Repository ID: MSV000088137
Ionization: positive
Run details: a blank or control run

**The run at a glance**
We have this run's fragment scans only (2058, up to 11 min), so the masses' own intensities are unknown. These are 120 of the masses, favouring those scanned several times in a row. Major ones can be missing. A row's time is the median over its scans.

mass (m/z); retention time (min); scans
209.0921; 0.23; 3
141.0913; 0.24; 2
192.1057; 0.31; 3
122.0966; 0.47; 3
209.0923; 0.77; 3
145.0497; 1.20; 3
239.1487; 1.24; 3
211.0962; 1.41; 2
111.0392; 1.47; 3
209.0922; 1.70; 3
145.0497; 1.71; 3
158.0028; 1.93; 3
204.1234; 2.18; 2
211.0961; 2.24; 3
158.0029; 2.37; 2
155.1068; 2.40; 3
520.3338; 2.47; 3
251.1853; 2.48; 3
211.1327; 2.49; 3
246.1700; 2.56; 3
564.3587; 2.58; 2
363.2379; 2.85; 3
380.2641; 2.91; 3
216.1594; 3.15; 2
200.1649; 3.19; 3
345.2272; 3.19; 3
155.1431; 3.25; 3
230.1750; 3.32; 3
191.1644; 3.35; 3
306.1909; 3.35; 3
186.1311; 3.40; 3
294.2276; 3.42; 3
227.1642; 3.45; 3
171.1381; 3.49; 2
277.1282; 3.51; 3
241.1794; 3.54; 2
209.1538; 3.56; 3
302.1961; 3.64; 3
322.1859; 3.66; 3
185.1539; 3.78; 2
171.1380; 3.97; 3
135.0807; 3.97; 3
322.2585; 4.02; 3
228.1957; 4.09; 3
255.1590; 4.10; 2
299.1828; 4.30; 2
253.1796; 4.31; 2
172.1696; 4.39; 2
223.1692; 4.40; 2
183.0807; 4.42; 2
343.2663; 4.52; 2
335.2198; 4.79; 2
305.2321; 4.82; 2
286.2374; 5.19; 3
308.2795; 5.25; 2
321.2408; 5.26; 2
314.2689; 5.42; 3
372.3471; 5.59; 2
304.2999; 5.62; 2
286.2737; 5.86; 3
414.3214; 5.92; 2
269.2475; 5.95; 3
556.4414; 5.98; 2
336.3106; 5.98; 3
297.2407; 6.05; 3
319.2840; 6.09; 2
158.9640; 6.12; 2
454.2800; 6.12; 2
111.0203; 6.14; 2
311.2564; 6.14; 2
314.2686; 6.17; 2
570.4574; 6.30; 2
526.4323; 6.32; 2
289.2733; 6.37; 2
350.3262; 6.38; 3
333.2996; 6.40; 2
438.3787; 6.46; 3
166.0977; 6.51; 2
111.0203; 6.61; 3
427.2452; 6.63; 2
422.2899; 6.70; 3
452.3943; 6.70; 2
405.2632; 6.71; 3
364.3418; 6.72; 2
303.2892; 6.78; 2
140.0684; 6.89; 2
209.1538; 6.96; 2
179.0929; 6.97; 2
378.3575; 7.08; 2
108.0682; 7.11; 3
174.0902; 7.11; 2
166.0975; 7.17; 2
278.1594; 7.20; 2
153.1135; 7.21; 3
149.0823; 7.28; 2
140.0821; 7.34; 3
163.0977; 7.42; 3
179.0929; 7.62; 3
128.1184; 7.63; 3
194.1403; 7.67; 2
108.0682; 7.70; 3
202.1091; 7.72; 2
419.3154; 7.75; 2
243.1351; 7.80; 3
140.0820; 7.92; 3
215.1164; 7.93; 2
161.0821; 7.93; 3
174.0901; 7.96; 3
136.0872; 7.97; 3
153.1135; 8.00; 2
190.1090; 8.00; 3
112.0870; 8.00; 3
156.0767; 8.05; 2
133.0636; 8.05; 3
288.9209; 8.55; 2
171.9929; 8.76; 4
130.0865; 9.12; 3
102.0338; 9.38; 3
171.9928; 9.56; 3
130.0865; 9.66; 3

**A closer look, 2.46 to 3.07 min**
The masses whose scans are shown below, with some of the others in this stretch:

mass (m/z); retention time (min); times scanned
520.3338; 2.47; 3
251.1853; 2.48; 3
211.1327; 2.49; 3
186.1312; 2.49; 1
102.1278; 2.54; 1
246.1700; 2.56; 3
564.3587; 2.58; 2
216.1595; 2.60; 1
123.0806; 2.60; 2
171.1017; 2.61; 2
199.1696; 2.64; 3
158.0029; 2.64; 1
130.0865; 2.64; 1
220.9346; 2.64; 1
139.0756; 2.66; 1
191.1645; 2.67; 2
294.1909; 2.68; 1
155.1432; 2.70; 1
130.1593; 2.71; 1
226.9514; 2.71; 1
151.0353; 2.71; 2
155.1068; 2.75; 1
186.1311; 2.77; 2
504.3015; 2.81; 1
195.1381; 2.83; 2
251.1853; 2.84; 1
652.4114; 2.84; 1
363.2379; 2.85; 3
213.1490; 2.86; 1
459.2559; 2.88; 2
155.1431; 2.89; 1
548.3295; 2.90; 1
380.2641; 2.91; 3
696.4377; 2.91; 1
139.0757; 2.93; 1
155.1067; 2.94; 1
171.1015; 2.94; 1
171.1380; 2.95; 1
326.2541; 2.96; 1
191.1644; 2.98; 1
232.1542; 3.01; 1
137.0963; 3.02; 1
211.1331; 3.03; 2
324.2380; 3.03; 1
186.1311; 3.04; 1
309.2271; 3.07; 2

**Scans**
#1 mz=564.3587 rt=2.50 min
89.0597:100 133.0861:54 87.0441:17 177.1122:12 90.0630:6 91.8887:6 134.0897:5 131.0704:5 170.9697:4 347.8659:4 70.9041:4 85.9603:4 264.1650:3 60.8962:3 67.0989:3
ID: Level 3: C24H50O13 | [M+NH4]+ | dodecaethylene glycol or isomer | OCCOCCOCCOCCOCCOCCOCCOCCOCCOCCOCCOCCO. Belongs to Organooxygen compounds.
Peak assignments: 177.1122 C8H17O4+; 133.0861 C6H13O3+; 131.0704 C6H11O3+; 89.0597 C4H9O2+; 87.0441 C4H7O2+

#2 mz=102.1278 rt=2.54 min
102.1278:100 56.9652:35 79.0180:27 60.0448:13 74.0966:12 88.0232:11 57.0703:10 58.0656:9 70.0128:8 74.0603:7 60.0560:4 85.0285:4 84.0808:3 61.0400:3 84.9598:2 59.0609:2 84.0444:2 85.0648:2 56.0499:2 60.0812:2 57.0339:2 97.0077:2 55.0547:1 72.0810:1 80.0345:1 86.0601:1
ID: Ion formula probably C6H16N+.

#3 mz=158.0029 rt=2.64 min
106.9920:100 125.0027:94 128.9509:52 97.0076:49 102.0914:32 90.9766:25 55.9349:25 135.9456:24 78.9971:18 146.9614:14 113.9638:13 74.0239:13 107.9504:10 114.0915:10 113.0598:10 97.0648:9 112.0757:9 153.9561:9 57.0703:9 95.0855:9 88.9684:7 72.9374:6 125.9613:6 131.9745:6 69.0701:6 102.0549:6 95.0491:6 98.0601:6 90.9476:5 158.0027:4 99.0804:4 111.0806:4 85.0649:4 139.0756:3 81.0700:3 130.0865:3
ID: Likely iron adduct ion: FeC5H10O2+. This scan alone may not settle the call.

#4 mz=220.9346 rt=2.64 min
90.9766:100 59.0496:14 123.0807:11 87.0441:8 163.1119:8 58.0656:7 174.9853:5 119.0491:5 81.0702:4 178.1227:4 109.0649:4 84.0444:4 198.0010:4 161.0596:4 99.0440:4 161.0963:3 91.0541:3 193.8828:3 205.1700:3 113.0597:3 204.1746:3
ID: Not annotated.

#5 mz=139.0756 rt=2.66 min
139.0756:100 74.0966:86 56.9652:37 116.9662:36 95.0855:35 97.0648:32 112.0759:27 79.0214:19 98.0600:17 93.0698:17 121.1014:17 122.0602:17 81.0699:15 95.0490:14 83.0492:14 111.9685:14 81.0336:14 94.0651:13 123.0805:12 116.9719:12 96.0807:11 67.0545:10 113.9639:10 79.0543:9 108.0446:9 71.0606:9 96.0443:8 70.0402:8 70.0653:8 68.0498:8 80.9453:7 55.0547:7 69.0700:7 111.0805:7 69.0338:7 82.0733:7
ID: Ion formula probably C8H11O2+. This spectrum alone may not be enough to confirm it.

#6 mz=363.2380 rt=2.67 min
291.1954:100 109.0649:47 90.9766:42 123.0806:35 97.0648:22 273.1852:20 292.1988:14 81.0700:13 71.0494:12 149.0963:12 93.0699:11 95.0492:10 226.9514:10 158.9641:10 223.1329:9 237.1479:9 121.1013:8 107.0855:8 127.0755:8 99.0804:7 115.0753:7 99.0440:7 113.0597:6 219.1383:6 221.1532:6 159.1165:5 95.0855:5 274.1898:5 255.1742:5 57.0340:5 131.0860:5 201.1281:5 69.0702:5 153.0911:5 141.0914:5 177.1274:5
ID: C18H35O7+; most likely C18H34O7 as [M+H]+. No structure assigned.
Peak assignments: 291.1954 C18H27O3+; 273.1852 C18H25O2+; 177.1274 C12H17O+; 159.1165 C12H15+; 153.0911 C9H13O2+; 149.0963 C10H13O+; 141.0914 C8H13O2+; 131.0860 C10H11+; 127.0755 C7H11O2+; 121.1013 C9H13+; 115.0753 C6H11O2+; 113.0597 C6H9O2+; 109.0649 C7H9O+; 107.0855 C8H11+; 99.0804 C6H11O+; 99.0440 C5H7O2+; 97.0648 C6H9O+; 95.0855 C7H11+; 95.0492 C6H7O+; 93.0699 C7H9+; 81.0700 C6H9+; 71.0494 C4H7O+; 69.0702 C5H9+; 57.0340 C3H5O+

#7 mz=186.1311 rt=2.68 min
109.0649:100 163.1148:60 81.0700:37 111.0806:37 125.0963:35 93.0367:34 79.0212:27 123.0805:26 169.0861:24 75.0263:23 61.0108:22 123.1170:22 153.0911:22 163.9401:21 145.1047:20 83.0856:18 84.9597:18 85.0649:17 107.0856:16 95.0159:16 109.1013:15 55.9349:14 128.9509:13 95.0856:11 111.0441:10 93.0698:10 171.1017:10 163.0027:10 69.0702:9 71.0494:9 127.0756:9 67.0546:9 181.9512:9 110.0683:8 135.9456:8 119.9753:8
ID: Fragments with one fitting formula: 123.1170 C9H15+, 109.1013 C8H13+, 95.0856 C7H11+, 83.0856 C6H11+, 81.0700 C6H9+, 69.0702 C5H9+, 67.0546 C5H7+.

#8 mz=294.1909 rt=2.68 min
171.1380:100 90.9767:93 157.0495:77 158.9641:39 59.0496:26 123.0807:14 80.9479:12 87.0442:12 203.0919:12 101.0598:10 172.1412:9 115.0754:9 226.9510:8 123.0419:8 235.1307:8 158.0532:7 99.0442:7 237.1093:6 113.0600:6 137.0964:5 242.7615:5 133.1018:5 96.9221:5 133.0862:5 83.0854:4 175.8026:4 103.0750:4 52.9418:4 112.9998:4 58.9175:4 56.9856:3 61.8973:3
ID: Ion formula probably C13H28NO6+.
Chance of each structure for C13H24O6 [M+NH4]+: diethyl 2-(2,2-diethoxyethyl)propanedioate, CCOC(=O)C(CC(OCC)OCC)C(=O)OCC, p=0.34; other, p=0.66
Peak assignments: 171.1380 C10H19O2+; 157.0495 C7H9O4+; 137.0964 C9H13O+; 133.1018 C10H13+; 133.0862 C6H13O3+; 115.0754 C6H11O2+; 113.0600 C6H9O2+; 101.0598 C5H9O2+; 99.0442 C5H7O2+; 87.0442 C4H7O2+; 83.0854 C6H11+; 59.0496 C3H7O+

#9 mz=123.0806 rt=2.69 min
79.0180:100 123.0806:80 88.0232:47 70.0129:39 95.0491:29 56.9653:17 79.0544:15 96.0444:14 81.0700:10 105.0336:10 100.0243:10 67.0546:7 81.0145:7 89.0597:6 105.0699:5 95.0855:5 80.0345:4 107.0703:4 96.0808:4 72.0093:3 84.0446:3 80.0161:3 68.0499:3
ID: C8H11O+; most likely C8H10O as [M+H]+. No structure assigned.
Peak assignments: 105.0699 C8H9+ (loss of H2O); 95.0855 C7H11+ (loss of CO); 95.0491 C6H7O+ (loss of C2H4); 81.0700 C6H9+ (loss of C2H2O); 79.0544 C6H7+ (loss of C2H4O); 79.0180 C5H3O+ (loss of C3H8); 67.0546 C5H7+ (loss of C3H4O)

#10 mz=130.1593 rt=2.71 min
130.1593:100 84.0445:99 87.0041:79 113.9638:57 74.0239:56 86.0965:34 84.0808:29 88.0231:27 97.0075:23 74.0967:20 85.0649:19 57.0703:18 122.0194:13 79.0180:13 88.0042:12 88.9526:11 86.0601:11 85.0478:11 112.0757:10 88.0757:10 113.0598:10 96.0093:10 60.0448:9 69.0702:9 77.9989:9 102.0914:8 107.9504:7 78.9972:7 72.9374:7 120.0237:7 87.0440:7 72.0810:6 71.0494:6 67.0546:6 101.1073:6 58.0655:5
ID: Ion formula probably C8H20N+. Much of the strong signal is not assigned to this ion.

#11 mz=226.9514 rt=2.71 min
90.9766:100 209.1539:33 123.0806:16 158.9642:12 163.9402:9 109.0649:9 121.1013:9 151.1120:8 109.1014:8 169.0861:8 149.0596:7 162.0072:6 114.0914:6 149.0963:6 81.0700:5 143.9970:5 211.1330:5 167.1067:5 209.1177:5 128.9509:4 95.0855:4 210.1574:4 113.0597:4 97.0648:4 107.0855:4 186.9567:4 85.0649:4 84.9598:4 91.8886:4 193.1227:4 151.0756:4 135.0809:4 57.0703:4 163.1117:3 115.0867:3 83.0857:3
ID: Not annotated.

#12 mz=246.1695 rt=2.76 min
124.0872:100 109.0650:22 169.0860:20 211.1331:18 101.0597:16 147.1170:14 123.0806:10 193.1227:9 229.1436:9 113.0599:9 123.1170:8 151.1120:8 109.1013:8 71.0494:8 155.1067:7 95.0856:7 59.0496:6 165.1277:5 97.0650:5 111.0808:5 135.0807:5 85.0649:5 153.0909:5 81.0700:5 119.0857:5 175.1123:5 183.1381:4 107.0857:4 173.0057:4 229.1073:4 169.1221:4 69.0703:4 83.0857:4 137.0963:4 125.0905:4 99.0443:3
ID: C12H24NO4+; most likely C12H20O4 as [M+NH4]+. No structure assigned.

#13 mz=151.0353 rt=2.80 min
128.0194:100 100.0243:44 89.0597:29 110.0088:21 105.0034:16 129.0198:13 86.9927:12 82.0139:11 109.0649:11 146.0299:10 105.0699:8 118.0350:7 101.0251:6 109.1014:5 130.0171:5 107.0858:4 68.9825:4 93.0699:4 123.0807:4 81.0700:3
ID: Likely magnesium adduct ion: MgC5H7N2O2+.

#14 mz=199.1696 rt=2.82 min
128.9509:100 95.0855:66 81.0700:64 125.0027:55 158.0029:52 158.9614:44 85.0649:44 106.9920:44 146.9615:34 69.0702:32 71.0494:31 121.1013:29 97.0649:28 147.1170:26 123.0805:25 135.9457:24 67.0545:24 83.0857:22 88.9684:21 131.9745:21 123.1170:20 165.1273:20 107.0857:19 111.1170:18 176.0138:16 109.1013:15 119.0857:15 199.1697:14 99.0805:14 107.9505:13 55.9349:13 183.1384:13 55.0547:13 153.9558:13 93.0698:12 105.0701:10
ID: C12H23O2+; most likely C12H22O2 as [M+H]+. No structure assigned.
Peak assignments: 199.1697 precursor; 183.1384 C11H19O2+ (loss of CH4); 165.1273 C11H17O+; 147.1170 C11H15+; 123.1170 C9H15+ (loss of C3H8O2); 121.1013 C9H13+; 119.0857 C9H11+; 111.1170 C8H15+ (loss of C4H8O2); 109.1013 C8H13+ (loss of C4H10O2); 107.0857 C8H11+; 105.0701 C8H9+; 99.0805 C6H11O+; 97.0649 C6H9O+; 95.0855 C7H11+; 93.0698 C7H9+; 85.0649 C5H9O+; 83.0857 C6H11+; 81.0700 C6H9+; 71.0494 C4H7O+; 69.0702 C5H9+; 67.0545 C5H7+; 55.0547 C4H7+

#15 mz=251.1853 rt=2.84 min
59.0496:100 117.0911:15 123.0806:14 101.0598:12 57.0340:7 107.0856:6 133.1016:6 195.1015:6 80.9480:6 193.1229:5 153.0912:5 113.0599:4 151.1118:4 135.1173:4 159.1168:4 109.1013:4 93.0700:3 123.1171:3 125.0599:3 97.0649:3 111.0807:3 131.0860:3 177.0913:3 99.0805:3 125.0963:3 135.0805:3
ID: Tentatively Tetrapropylene glycol, CC(O)COC(C)COC(C)COC(C)CO (C12H26O5, [M+H]+). Likely class: Organooxygen compounds.
Chance of each structure for C12H26O5 [M+H]+: Tetrapropylene glycol, CC(O)COC(C)COC(C)COC(C)CO, p=0.63; CC(O)COC(C)COCC(C)OCC(C)O, p=0.07; other, p=0.30
Peak assignments: 153.0912 C9H13O2+; 151.1118 C10H15O+; 133.1016 C10H13+; 117.0911 C6H13O2+; 113.0599 C6H9O2+; 107.0856 C8H11+; 101.0598 C5H9O2+; 59.0496 C3H7O+; 57.0340 C3H5O+

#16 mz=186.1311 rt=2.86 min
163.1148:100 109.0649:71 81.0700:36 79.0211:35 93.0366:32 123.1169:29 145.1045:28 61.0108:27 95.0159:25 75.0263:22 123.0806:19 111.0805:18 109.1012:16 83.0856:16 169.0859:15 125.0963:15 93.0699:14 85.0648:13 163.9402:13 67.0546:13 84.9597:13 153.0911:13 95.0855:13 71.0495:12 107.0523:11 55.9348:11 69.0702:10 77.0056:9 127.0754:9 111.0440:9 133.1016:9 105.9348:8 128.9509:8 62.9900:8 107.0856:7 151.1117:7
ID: Fragments with one fitting formula: 123.1169 C9H15+, 109.1012 C8H13+, 95.0855 C7H11+, 83.0856 C6H11+, 81.0700 C6H9+, 69.0702 C5H9+, 67.0546 C5H7+.

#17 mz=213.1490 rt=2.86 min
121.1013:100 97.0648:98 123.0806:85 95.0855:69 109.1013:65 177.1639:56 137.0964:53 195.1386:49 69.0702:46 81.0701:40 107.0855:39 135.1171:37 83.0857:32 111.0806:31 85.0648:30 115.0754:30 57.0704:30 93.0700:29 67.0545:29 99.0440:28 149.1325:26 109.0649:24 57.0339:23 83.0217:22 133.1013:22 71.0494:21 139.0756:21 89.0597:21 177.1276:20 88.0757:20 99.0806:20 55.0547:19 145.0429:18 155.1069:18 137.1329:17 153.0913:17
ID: Neutral losses: H2O to 195.1386, 2 H2O to 177.1276, CH2O2 + H2O to 149.1325. Fragments with one fitting formula: 155.1069 C9H15O2+, 153.0913 C9H13O2+, 149.1325 C11H17+, 139.0756 C8H11O2+, 137.1329 C10H17+, 137.0964 C9H13O+, 135.1171 C10H15+, 121.1013 C9H13+, 115.0754 C6H11O2+, 111.0806 C7H11O+, 109.1013 C8H13+, 109.0649 C7H9O+, 107.0855 C8H11+, 99.0806 C6H11O+, 99.0440 C5H7O2+, 97.0648 C6H9O+, 95.0855 C7H11+, 93.0700 C7H9+, 89.0597 C4H9O2+, 85.0648 C5H9O+, 83.0857 C6H11+, 81.0701 C6H9+, 71.0494 C4H7O+, 69.0702 C5H9+, 67.0545 C5H7+, 57.0704 C4H9+, 57.0339 C3H5O+, 55.0547 C4H7+. Often a marker: 89.0597 (polyethylene glycol unit); isomers are possible.

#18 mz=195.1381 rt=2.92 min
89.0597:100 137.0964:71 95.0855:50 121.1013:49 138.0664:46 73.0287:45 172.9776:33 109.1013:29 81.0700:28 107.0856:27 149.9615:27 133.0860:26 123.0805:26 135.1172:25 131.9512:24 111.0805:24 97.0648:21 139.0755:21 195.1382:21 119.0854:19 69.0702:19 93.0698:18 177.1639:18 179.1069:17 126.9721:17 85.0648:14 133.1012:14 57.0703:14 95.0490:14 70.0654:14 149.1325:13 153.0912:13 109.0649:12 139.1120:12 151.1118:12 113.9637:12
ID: Neutral losses: C3H6 to 153.0912, CH2O2 to 149.1325, C4H8 to 139.0755, C2H4O2 to 135.1172. Fragments with one fitting formula: 153.0912 C9H13O2+, 151.1118 C10H15O+, 149.1325 C11H17+, 139.1120 C9H15O+, 138.0664 C6H8N3O+, 137.0964 C9H13O+, 135.1172 C10H15+, 133.1012 C10H13+, 121.1013 C9H13+, 119.0854 C9H11+, 111.0805 C7H11O+, 109.1013 C8H13+, 109.0649 C7H9O+, 107.0856 C8H11+, 97.0648 C6H9O+, 95.0855 C7H11+, 95.0490 C6H7O+, 93.0698 C7H9+, 89.0597 C4H9O2+, 85.0648 C5H9O+, 81.0700 C6H9+, 73.0287 C3H5O2+, 69.0702 C5H9+, 57.0703 C4H9+. Often a marker: 89.0597 (polyethylene glycol unit); isomers are possible.

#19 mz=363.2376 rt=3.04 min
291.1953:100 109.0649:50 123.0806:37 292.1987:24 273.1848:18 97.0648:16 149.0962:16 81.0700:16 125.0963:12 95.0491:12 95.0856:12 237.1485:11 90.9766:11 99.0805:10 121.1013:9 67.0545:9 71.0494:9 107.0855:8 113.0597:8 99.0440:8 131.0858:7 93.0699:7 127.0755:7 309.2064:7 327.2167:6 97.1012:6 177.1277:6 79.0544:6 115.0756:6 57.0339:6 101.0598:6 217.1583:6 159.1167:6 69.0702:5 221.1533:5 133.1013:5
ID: C18H35O7+; most likely C18H34O7 as [M+H]+. No structure assigned.
Peak assignments: 327.2167 C18H31O5+ (loss of 2 H2O); 309.2064 C18H29O4+ (loss of 3 H2O); 291.1953 C18H27O3+; 273.1848 C18H25O2+; 217.1583 C15H21O+; 177.1277 C12H17O+; 159.1167 C12H15+; 149.0962 C10H13O+; 133.1013 C10H13+; 131.0858 C10H11+; 127.0755 C7H11O2+; 125.0963 C8H13O+; 121.1013 C9H13+; 115.0756 C6H11O2+; 113.0597 C6H9O2+; 109.0649 C7H9O+; 107.0855 C8H11+; 101.0598 C5H9O2+; 99.0805 C6H11O+; 99.0440 C5H7O2+; 97.1012 C7H13+; 97.0648 C6H9O+; 95.0856 C7H11+; 95.0491 C6H7O+; 93.0699 C7H9+; 81.0700 C6H9+; 79.0544 C6H7+; 71.0494 C4H7O+; 69.0702 C5H9+; 67.0545 C5H7+; 57.0339 C3H5O+

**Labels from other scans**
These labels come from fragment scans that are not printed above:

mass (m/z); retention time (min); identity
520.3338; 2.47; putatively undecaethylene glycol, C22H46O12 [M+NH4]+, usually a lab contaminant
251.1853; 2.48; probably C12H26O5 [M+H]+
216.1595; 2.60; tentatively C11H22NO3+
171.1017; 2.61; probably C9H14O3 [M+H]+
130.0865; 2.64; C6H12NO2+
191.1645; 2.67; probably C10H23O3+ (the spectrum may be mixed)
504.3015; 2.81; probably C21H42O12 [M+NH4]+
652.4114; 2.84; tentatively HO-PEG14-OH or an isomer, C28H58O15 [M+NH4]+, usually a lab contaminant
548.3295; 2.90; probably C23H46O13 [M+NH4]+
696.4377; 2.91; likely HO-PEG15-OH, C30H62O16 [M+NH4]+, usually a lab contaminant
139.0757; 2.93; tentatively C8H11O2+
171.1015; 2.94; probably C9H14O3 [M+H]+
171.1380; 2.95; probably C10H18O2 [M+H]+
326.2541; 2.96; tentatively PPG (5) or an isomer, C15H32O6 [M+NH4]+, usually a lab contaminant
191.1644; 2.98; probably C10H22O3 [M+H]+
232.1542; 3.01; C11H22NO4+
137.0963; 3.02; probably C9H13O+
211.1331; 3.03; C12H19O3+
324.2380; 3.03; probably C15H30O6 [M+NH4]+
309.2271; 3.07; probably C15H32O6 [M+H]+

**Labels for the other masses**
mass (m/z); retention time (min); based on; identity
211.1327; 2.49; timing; probably [M+H-H2O]+ of the molecule that gives 246.1700 (C12H20O4)
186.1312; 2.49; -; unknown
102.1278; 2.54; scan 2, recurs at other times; tentatively C6H16N+ (perhaps background, or a peak's tail)
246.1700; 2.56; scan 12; probably C12H20O4 [M+NH4]+
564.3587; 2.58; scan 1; tentatively dodecaethylene glycol or an isomer, C24H50O13 [M+NH4]+, usually a lab contaminant
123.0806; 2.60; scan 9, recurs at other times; probably C8H10O [M+H]+ (perhaps background, or a peak's tail)
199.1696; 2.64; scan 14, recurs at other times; probably C12H22O2 [M+H]+ (perhaps background, or a peak's tail)
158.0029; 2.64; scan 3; probably an iron adduct ion
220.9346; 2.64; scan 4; unknown
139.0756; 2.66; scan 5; tentatively C8H11O2+
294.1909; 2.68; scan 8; tentatively C13H28NO6+
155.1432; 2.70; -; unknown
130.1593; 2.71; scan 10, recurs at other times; tentatively C8H20N+ (the spectrum may be mixed) (perhaps background, or a peak's tail)
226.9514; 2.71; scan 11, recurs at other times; unknown (perhaps background, or a peak's tail)
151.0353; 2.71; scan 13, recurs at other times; probably a magnesium adduct ion (perhaps background, or a peak's tail)
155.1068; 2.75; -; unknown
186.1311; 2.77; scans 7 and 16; unknown
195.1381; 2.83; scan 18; unknown
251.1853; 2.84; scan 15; tentatively Tetrapropylene glycol, C12H26O5 [M+H]+, usually a lab contaminant
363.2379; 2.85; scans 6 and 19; probably C18H34O7 [M+H]+
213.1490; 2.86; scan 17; unknown
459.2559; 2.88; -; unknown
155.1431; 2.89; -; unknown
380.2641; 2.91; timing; probably [M+NH4]+ of the molecule that gives 363.2379 (C18H34O7)
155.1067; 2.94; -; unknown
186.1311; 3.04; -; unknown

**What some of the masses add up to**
- At 2.56 min, 2 masses probably come from one molecule, C12H20O4: 246.1700 [M+NH4]+ and 211.1327 [M+H-H2O]+.
- At 2.85 min, 2 masses probably come from one molecule, C18H34O7: 363.2379 [M+H]+ and 380.2641 [M+NH4]+.